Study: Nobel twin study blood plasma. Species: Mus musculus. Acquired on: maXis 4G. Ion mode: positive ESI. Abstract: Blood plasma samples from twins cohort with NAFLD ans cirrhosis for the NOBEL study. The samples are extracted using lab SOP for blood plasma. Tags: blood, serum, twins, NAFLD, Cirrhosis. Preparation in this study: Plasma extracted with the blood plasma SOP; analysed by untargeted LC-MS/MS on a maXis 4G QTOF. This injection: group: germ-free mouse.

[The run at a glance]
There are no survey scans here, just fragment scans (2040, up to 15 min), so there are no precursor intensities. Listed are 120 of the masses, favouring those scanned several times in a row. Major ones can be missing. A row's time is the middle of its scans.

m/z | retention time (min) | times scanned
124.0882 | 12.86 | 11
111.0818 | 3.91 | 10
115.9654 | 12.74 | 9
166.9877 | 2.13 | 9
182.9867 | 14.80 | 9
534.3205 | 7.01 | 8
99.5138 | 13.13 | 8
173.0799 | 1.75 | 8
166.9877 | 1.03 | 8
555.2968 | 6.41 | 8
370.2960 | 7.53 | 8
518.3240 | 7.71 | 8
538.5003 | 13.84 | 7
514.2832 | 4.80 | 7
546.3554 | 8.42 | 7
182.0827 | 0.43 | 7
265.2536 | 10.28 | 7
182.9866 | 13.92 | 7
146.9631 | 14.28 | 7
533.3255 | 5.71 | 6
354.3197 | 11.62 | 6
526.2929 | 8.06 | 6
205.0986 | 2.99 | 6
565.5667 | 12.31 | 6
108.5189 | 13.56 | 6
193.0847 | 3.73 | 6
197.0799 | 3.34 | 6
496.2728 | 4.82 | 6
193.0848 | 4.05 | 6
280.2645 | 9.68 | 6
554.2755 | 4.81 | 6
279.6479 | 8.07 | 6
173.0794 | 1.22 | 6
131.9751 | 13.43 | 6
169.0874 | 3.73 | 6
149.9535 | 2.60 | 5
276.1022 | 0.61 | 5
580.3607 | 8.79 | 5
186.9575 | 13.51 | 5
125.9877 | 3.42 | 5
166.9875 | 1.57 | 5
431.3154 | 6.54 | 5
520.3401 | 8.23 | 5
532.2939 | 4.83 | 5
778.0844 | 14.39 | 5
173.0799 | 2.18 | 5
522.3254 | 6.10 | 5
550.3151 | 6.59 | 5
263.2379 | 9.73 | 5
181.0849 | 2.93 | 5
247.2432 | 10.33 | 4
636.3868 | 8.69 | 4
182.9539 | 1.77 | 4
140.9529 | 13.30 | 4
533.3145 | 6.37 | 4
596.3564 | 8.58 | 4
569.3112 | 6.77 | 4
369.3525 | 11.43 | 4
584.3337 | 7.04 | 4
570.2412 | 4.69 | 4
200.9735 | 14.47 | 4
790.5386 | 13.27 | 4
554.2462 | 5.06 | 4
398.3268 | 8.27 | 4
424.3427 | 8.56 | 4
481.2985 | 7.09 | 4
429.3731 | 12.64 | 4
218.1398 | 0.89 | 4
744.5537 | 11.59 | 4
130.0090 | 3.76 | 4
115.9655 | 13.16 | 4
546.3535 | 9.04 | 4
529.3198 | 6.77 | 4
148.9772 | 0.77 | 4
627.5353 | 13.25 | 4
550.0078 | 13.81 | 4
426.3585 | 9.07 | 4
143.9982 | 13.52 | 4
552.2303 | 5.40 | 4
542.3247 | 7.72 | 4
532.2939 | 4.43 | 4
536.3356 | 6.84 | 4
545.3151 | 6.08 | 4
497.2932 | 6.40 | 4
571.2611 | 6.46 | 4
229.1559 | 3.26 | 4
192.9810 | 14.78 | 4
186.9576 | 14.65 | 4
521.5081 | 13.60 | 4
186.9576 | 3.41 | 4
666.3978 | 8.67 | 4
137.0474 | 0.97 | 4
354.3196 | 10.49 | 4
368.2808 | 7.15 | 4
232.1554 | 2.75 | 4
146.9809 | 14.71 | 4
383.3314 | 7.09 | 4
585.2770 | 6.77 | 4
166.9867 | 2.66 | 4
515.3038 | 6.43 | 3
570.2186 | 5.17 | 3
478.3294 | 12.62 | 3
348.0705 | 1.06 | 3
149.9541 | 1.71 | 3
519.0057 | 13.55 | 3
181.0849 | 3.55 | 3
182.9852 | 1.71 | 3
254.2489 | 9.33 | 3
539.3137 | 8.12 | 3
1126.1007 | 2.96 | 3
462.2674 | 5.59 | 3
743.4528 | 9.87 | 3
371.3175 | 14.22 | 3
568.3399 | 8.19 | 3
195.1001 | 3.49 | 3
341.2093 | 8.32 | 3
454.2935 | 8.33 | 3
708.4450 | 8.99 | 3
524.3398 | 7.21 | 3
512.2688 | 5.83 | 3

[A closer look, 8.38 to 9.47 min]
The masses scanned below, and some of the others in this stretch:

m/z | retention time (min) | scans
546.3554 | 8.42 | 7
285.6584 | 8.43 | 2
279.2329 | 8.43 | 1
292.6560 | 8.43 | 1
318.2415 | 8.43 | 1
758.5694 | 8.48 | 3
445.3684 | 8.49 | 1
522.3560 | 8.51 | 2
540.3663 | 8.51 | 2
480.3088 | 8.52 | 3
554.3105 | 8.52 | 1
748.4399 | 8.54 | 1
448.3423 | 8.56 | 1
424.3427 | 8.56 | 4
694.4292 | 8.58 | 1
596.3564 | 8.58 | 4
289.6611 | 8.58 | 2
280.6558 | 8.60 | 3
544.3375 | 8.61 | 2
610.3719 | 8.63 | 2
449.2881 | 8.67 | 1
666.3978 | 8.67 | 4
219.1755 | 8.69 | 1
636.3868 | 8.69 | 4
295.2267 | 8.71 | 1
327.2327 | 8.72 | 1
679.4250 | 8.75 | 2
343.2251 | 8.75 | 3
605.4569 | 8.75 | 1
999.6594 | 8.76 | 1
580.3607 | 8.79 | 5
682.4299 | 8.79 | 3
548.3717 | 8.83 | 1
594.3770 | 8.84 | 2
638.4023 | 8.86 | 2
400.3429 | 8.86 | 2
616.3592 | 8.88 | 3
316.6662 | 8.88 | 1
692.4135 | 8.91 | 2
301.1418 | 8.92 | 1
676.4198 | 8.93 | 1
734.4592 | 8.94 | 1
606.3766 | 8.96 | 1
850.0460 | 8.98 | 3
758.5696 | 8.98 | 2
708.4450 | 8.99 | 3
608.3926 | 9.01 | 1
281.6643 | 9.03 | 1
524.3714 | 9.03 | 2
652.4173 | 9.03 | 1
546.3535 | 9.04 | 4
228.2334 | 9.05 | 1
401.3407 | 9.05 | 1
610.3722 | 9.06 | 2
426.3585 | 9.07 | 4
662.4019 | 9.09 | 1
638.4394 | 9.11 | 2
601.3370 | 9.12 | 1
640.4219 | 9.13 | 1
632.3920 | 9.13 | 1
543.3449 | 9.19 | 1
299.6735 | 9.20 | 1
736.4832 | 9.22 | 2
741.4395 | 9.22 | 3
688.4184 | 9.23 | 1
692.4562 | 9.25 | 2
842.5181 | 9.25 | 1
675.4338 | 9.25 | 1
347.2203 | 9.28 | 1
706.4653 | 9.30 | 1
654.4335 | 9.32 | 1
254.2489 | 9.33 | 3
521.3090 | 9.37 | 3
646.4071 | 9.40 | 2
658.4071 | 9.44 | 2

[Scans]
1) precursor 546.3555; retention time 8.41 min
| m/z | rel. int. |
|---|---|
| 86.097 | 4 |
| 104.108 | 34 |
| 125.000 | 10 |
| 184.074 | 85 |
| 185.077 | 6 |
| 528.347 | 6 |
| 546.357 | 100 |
Fragments are those of a lysophosphatidylcholine. Mass fits LPC 20:3, C28H52NO7P, as [M+H]+.
Fragment ions: m/z 86.097 C5H12N+; m/z 104.108 C5H14NO+; m/z 125.000 C2H6O4P+; m/z 184.074 C5H15NO4P+; m/z 528.347 C28H51NO6P+ loss of H2O; m/z 546.357 C28H53NO7P+ precursor

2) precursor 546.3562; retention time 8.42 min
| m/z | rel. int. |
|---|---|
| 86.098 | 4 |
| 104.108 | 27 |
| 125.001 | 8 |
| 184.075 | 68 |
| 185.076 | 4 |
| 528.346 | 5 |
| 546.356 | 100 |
Lipid: LPC 20:3 (C28H52NO7P, [M+H]+).
Fragment ions: m/z 86.098 C5H12N+; m/z 104.108 C5H14NO+; m/z 125.001 C2H6O4P+; m/z 184.075 C5H15NO4P+; m/z 546.356 C28H53NO7P+ precursor

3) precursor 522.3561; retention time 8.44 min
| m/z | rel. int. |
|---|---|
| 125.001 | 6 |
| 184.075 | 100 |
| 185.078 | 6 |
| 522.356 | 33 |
The ion is C26H53NO7P+.
Fragment ions: m/z 125.001 C2H6O4P+; m/z 184.075 C5H15NO4P+; m/z 522.356 C26H53NO7P+ precursor

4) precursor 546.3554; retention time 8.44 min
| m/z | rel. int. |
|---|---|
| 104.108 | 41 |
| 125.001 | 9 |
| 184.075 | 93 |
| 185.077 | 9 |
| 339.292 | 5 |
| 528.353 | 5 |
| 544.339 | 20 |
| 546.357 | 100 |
lysophosphatidylcholine; LPC 20:3; C28H52NO7P; [M+H]+. The chain is known only by its carbons and double bonds.
Fragment ions: m/z 104.108 C5H14NO+; m/z 125.001 C2H6O4P+; m/z 184.075 C5H15NO4P+; m/z 339.292 C21H39O3+; m/z 546.357 C28H53NO7P+ precursor

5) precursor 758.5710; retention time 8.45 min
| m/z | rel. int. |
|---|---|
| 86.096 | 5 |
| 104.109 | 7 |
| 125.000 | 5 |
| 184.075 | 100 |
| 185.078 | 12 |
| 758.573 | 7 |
phosphatidylcholine; PC 34:2; C42H80NO8P; [M+H]+.
Fragment ions: m/z 86.096 C5H12N+; m/z 104.109 C5H14NO+; m/z 125.000 C2H6O4P+; m/z 184.075 C5H15NO4P+; m/z 758.573 C42H81NO8P+ precursor

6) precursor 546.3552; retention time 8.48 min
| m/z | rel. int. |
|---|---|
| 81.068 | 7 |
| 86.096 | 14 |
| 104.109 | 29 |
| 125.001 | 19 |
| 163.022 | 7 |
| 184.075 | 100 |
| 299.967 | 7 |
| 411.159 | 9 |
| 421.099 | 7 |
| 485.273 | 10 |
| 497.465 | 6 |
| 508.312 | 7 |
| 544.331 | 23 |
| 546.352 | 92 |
LPC 20:3, C28H52NO7P, [M+H]+; lysophosphatidylcholine by its class-specific fragments. The chain is known only by its carbons and double bonds.
Fragment ions: m/z 125.001 C2H6O4P+; m/z 184.075 C5H15NO4P+

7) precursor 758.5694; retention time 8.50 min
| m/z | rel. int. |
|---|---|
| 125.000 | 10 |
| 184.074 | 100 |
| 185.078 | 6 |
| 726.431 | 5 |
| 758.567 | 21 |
PC 34:2, C42H80NO8P, [M+H]+; phosphatidylcholine by its class-specific fragments.
Fragment ions: m/z 125.000 C2H6O4P+; m/z 184.074 C5H15NO4P+; m/z 758.567 C42H81NO8P+ precursor

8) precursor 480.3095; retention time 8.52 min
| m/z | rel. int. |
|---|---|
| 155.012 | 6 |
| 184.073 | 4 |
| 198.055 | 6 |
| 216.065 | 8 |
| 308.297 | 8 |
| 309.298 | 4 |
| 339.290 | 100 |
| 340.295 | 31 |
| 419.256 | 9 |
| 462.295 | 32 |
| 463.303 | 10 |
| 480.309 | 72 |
Level 3: LPE 18:1 | C23H46NO7P | [M+H]+.
Fragment ions: m/z 155.012 C3H8O5P+; m/z 198.055 C5H13NO5P+; m/z 216.065 C5H15NO6P+; m/z 308.297 C20H38NO+; m/z 480.309 C23H47NO7P+ precursor

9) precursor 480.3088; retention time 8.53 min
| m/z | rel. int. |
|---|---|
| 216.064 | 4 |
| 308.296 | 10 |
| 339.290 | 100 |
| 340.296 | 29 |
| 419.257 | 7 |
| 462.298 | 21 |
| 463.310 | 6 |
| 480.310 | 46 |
[M+H]+ of LPE 18:1, C23H46NO7P (rule-based lipid annotation).
Fragment ions: m/z 216.064 C5H15NO6P+; m/z 308.296 C20H38NO+; m/z 339.290 C21H39O3+; m/z 419.257 C21H40O6P+ loss of C2H7NO; m/z 480.310 C23H47NO7P+ precursor

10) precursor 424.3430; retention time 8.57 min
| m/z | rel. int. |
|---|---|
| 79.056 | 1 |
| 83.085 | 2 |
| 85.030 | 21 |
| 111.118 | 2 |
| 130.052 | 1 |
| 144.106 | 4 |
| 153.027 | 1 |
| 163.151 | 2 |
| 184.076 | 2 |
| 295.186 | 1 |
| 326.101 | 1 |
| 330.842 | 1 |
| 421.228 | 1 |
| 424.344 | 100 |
The ion is C25H46NO4+.
Fragment ions: m/z 83.085 C6H11+; m/z 85.030 C4H5O2+; m/z 111.118 C8H15+; m/z 130.052 C5H8NO3+; m/z 424.344 C25H46NO4+ precursor

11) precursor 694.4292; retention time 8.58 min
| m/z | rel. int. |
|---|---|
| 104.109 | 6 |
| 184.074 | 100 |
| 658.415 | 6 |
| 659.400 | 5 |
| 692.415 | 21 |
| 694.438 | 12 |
Ion formula probably C34H65NO11P+. Another ion of the same compound would help confirm this.
Fragment ions: m/z 104.109 C5H14NO+; m/z 184.074 C5H15NO4P+; m/z 658.415 C34H61NO9P+ loss of 2 H2O; m/z 659.400 C34H60O10P+ loss of H2O + NH3; m/z 694.438 C34H65NO11P+ precursor

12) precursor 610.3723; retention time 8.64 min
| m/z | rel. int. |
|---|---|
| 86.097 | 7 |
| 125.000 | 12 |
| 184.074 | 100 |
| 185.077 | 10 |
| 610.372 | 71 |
C29H56NO10P, [M+H]+: PC 21:1;O2 or an isomer (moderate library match). Compound class: phosphatidylcholine.
Fragment ions: m/z 86.097 C5H12N+; m/z 184.074 C5H15NO4P+; m/z 610.372 C29H57NO10P+ precursor

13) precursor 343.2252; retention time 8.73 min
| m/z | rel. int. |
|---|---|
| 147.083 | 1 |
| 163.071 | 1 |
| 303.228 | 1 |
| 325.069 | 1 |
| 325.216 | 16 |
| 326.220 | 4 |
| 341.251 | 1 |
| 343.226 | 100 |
The ion is C20H32NaO3+.
Fragment ions: m/z 325.216 C20H30NaO2+ loss of H2O; m/z 343.226 C20H32NaO3+ precursor
Structure candidates for C20H32O3 [M+Na]+, most likely first: C=CC(C)(O)CCC1C(=C)CCC2C(C)(C(=O)O)CCCC12C, p=0.17; not listed, p=0.83

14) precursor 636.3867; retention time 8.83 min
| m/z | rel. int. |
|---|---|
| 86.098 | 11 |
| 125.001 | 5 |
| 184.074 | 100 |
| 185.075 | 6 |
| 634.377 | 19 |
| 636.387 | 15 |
The ion is C31H59NO10P+. Class: Glycerophospholipids.
Fragment ions: m/z 125.001 C2H6O4P+; m/z 636.387 C31H59NO10P+ precursor

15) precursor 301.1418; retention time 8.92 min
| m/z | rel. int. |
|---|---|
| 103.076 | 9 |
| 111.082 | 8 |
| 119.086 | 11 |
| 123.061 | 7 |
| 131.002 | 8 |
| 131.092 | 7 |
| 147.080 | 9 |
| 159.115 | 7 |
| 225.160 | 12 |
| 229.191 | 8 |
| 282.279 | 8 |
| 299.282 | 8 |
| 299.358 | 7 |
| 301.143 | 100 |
Ion formula probably C16H22NaO4+.

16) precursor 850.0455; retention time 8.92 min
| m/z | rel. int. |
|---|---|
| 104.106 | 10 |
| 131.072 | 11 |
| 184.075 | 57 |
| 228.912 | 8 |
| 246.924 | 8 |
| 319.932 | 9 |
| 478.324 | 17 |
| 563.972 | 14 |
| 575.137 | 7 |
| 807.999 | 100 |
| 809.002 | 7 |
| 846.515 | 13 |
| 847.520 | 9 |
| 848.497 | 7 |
By mass alone: 131.072 C6H11O3+.

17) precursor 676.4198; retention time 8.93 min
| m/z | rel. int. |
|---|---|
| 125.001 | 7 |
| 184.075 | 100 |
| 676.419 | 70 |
Likely the lipid PC 26:3;O2 (C34H62NO10P, [M+H]+).
Fragment ions: m/z 125.001 C2H6O4P+; m/z 184.075 C5H15NO4P+; m/z 676.419 C34H63NO10P+ precursor

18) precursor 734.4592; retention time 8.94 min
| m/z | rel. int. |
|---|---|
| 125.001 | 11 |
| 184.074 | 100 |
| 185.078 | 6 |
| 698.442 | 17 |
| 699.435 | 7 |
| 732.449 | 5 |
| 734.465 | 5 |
Ion formula probably C37H69NO11P+.
Fragment ions: m/z 125.001 C2H6O4P+; m/z 184.074 C5H15NO4P+; m/z 698.442 C37H65NO9P+ loss of 2 H2O; m/z 734.465 C37H69NO11P+ precursor

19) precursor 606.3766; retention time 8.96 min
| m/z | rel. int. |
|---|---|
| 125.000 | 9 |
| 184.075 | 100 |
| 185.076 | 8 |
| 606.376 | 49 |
Ion formula probably C30H57NO9P+. This scan alone may not settle the call.
Fragment ions: m/z 125.000 C2H6O4P+; m/z 184.075 C5H15NO4P+; m/z 606.376 C30H57NO9P+ precursor

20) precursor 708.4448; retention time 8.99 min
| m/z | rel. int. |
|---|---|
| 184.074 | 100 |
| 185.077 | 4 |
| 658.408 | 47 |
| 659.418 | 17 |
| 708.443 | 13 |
Ion formula probably C35H67NO11P+.
Fragment ions: m/z 184.074 C5H15NO4P+; m/z 659.418 C34H62NO9P+•

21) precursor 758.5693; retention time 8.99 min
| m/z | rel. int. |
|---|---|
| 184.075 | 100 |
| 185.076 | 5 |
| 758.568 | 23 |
Tentatively the lipid PC 34:2 (C42H80NO8P, [M+H]+).
Fragment ions: m/z 184.075 C5H15NO4P+; m/z 758.568 C42H81NO8P+ precursor

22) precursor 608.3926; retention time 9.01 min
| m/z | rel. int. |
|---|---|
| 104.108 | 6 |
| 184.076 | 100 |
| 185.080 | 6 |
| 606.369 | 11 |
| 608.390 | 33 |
Likely the lipid PC 22:1;O (C30H58NO9P, [M+H]+).
Fragment ions: m/z 104.108 C5H14NO+; m/z 184.076 C5H15NO4P+; m/z 608.390 C30H59NO9P+ precursor

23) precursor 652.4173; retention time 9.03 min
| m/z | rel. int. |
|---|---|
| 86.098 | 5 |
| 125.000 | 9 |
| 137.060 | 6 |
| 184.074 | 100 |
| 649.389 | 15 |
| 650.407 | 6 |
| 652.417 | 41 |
Ion formula probably C32H63NO10P+. Class: Glycerophospholipids.
Fragment ions: m/z 86.098 C5H12N+; m/z 137.060 C8H9O2+; m/z 184.074 C5H15NO4P+; m/z 652.417 C32H63NO10P+ precursor

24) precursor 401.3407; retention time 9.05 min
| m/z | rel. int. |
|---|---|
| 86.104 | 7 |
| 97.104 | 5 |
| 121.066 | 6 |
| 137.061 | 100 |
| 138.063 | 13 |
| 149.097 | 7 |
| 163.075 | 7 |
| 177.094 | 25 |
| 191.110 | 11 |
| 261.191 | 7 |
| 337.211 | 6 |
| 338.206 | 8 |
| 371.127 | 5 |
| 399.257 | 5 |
Ion formula probably C27H45O2+.
Fragment ions: m/z 121.066 C8H9O+; m/z 137.061 C8H9O2+; m/z 149.097 C10H13O+
Structure candidates for C27H44O2 [M+H]+, most likely first: CC(=CCCC(C)CCCC1(C)CCc2cc(O)cc(C)c2O1)CCCC(C)C, p=0.14; CC(=CCCC1(C)CCc2cc(O)cc(C)c2O1)CCCC(C)CCCC(C)C, p=0.10; CC(C)=CCCC(C)CCCC(C)CCCC1(C)CCc2cc(O)cc(C)c2O1, p=0.04; not listed, p=0.72

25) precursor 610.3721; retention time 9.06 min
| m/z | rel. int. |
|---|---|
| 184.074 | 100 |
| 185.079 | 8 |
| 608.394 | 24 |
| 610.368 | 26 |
The ion is C29H57NO10P+. Class: Glycerophospholipids. This scan alone may not settle the call.

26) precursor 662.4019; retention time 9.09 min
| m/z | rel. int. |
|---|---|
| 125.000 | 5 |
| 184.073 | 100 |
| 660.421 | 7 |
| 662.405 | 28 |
Ion formula probably C33H61NO10P+. This scan alone may not settle the call.

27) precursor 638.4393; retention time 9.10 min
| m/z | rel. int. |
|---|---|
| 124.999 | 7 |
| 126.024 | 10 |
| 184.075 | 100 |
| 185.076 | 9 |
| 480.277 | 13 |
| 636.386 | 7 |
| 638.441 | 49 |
Tentatively the lipid PC O-24:1;O2 (C32H64NO9P, [M+H]+).
Fragment ions: m/z 184.075 C5H15NO4P+; m/z 480.277 C22H43NO8P+; m/z 638.441 C32H65NO9P+ precursor

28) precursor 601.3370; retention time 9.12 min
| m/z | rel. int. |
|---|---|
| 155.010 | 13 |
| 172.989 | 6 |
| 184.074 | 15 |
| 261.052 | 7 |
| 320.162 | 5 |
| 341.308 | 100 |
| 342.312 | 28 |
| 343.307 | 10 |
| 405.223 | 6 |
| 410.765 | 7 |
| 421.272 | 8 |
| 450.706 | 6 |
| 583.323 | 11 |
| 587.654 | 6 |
Tentatively the lipid LPI 18:0 (C27H53O12P, [M+H]+). This scan alone may not settle the call.
Fragment ions: m/z 341.308 C21H41O3+

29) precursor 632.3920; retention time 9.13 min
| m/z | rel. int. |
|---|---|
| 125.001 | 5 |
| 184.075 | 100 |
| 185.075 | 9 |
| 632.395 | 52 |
Tentatively the lipid PC 24:3;O (C32H58NO9P, [M+H]+).
Fragment ions: m/z 125.001 C2H6O4P+; m/z 184.075 C5H15NO4P+; m/z 632.395 C32H59NO9P+ precursor

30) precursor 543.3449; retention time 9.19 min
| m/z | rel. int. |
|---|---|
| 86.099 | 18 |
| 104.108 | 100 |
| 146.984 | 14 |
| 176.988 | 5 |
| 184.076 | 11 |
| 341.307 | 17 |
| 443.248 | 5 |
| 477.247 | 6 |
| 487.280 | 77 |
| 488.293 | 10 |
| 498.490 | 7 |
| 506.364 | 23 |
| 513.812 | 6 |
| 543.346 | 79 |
Ion formula probably C27H53NaO7P+. Another ion of the same compound would help confirm this.

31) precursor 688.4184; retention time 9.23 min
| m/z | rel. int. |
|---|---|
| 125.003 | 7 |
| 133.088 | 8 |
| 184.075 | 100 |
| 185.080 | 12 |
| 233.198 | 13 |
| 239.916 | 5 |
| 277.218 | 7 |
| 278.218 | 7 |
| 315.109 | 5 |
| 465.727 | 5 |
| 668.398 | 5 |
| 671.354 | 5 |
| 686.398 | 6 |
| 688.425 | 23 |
Tentatively the lipid PS 29:3 (C35H62NO10P, [M+H]+).
Fragment ions: m/z 184.075 C5H15NO4P+; m/z 277.218 C18H29O2+; m/z 688.425 C35H63NO10P+ precursor

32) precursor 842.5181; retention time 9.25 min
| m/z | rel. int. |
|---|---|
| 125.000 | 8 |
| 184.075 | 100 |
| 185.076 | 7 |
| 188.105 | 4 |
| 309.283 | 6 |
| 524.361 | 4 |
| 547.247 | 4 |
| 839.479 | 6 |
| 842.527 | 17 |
Ion formula probably C44H77NO12P+.
Fragment ions: m/z 125.000 C2H6O4P+; m/z 184.075 C5H15NO4P+; m/z 309.283 C20H37O2+; m/z 524.361 C29H50NO7+; m/z 842.527 C44H77NO12P+ precursor

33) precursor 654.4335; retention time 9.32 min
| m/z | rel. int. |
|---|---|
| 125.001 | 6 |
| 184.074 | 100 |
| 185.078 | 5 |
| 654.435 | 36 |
Ion formula probably C32H65NO10P+.
Fragment ions: m/z 125.001 C2H6O4P+; m/z 184.074 C5H15NO4P+; m/z 654.435 C32H65NO10P+ precursor

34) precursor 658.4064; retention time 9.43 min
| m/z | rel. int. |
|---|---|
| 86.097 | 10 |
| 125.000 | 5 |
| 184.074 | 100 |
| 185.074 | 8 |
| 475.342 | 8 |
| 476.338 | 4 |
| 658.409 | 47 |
Ion formula probably C32H62NNaO9P+. Another ion of the same compound would help confirm this.
Fragment ions: m/z 86.097 C5H12N+; m/z 475.342 C27H48NaO5+; m/z 476.338 C26H47NNaO5+; m/z 658.409 C32H62NNaO9P+ precursor

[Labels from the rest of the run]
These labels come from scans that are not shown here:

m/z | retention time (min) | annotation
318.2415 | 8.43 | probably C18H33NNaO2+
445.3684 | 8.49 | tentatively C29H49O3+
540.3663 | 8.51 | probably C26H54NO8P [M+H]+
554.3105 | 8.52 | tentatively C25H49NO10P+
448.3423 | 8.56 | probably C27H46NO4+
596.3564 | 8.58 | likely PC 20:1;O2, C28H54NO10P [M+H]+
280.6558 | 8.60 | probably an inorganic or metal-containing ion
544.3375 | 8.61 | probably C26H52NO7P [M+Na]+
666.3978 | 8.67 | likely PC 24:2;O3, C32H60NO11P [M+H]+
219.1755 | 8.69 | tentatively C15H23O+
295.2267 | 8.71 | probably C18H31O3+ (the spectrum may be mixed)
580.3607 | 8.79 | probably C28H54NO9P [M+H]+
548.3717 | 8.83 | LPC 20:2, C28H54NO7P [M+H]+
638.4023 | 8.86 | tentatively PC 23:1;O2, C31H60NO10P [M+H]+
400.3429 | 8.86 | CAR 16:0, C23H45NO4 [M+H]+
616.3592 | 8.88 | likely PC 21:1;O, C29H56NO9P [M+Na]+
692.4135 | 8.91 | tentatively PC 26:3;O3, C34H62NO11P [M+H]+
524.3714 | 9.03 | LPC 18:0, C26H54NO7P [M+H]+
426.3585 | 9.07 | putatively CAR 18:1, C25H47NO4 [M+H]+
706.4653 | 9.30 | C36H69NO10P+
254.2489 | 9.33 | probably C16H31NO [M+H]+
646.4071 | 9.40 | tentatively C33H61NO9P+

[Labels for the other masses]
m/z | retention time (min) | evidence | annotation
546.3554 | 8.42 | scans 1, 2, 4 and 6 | LPC 20:3, C28H52NO7P [M+H]+
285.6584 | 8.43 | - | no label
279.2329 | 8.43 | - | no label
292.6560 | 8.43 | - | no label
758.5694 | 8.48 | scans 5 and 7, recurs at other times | PC 34:2, C42H80NO8P [M+H]+ (perhaps background, or a peak's tail)
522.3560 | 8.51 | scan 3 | C26H53NO7P+
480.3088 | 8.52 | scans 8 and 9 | LPE 18:1, C23H46NO7P [M+H]+
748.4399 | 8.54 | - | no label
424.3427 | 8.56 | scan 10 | C25H46NO4+
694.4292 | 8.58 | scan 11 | tentatively C34H65NO11P+
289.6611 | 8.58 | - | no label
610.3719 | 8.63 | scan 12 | tentatively PC 21:1;O2 or an isomer, C29H56NO10P [M+H]+
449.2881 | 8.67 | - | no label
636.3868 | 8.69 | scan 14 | C31H59NO10P+
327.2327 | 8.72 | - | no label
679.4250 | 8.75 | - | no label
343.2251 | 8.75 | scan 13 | C20H32NaO3+
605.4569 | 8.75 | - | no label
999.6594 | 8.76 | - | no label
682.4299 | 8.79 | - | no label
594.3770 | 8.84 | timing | probably [M+H]+ of the molecule that gives 616.3592 (likely PC 21:1;O)
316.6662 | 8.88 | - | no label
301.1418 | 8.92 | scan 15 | tentatively C16H22NaO4+
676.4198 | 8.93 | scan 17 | likely PC 26:3;O2, C34H62NO10P [M+H]+
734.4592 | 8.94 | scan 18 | tentatively C37H69NO11P+
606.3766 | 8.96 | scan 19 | tentatively C30H57NO9P+
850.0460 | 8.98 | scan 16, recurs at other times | no label (perhaps background, or a peak's tail)
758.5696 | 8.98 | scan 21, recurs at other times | tentatively PC 34:2, C42H80NO8P [M+H]+ (perhaps background, or a peak's tail)
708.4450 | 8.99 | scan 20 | tentatively C35H67NO11P+
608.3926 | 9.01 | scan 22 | likely PC 22:1;O, C30H58NO9P [M+H]+
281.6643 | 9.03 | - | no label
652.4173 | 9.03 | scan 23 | tentatively C32H63NO10P+
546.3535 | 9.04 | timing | probably [M+Na]+ of the molecule that gives 524.3714 (LPC 18:0)
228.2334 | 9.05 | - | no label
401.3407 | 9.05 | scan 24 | tentatively C27H45O2+
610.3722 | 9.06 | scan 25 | probably C29H57NO10P+
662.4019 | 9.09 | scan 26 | tentatively C33H61NO10P+
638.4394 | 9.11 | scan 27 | tentatively PC O-24:1;O2, C32H64NO9P [M+H]+
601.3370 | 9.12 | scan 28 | tentatively LPI 18:0, C27H53O12P [M+H]+
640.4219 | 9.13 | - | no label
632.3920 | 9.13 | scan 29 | tentatively PC 24:3;O, C32H58NO9P [M+H]+
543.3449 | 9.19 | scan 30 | tentatively C27H53NaO7P+
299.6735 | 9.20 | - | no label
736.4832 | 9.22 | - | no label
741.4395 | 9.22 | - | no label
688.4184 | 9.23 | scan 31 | tentatively PS 29:3, C35H62NO10P [M+H]+
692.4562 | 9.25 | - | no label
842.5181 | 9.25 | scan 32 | tentatively C44H77NO12P+
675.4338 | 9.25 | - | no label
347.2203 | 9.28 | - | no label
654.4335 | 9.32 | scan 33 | tentatively C32H65NO10P+
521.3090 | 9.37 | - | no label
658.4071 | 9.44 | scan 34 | tentatively C32H62NNaO9P+

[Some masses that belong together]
- At 8.88 min, 2 masses probably come from one molecule, likely PC 21:1;O (C29H56NO9P): 616.3592 [M+Na]+ and 594.3770 [M+H]+.
- At 9.03 min, 2 masses probably come from one molecule, LPC 18:0 (C26H54NO7P): 524.3714 [M+H]+ and 546.3535 [M+Na]+.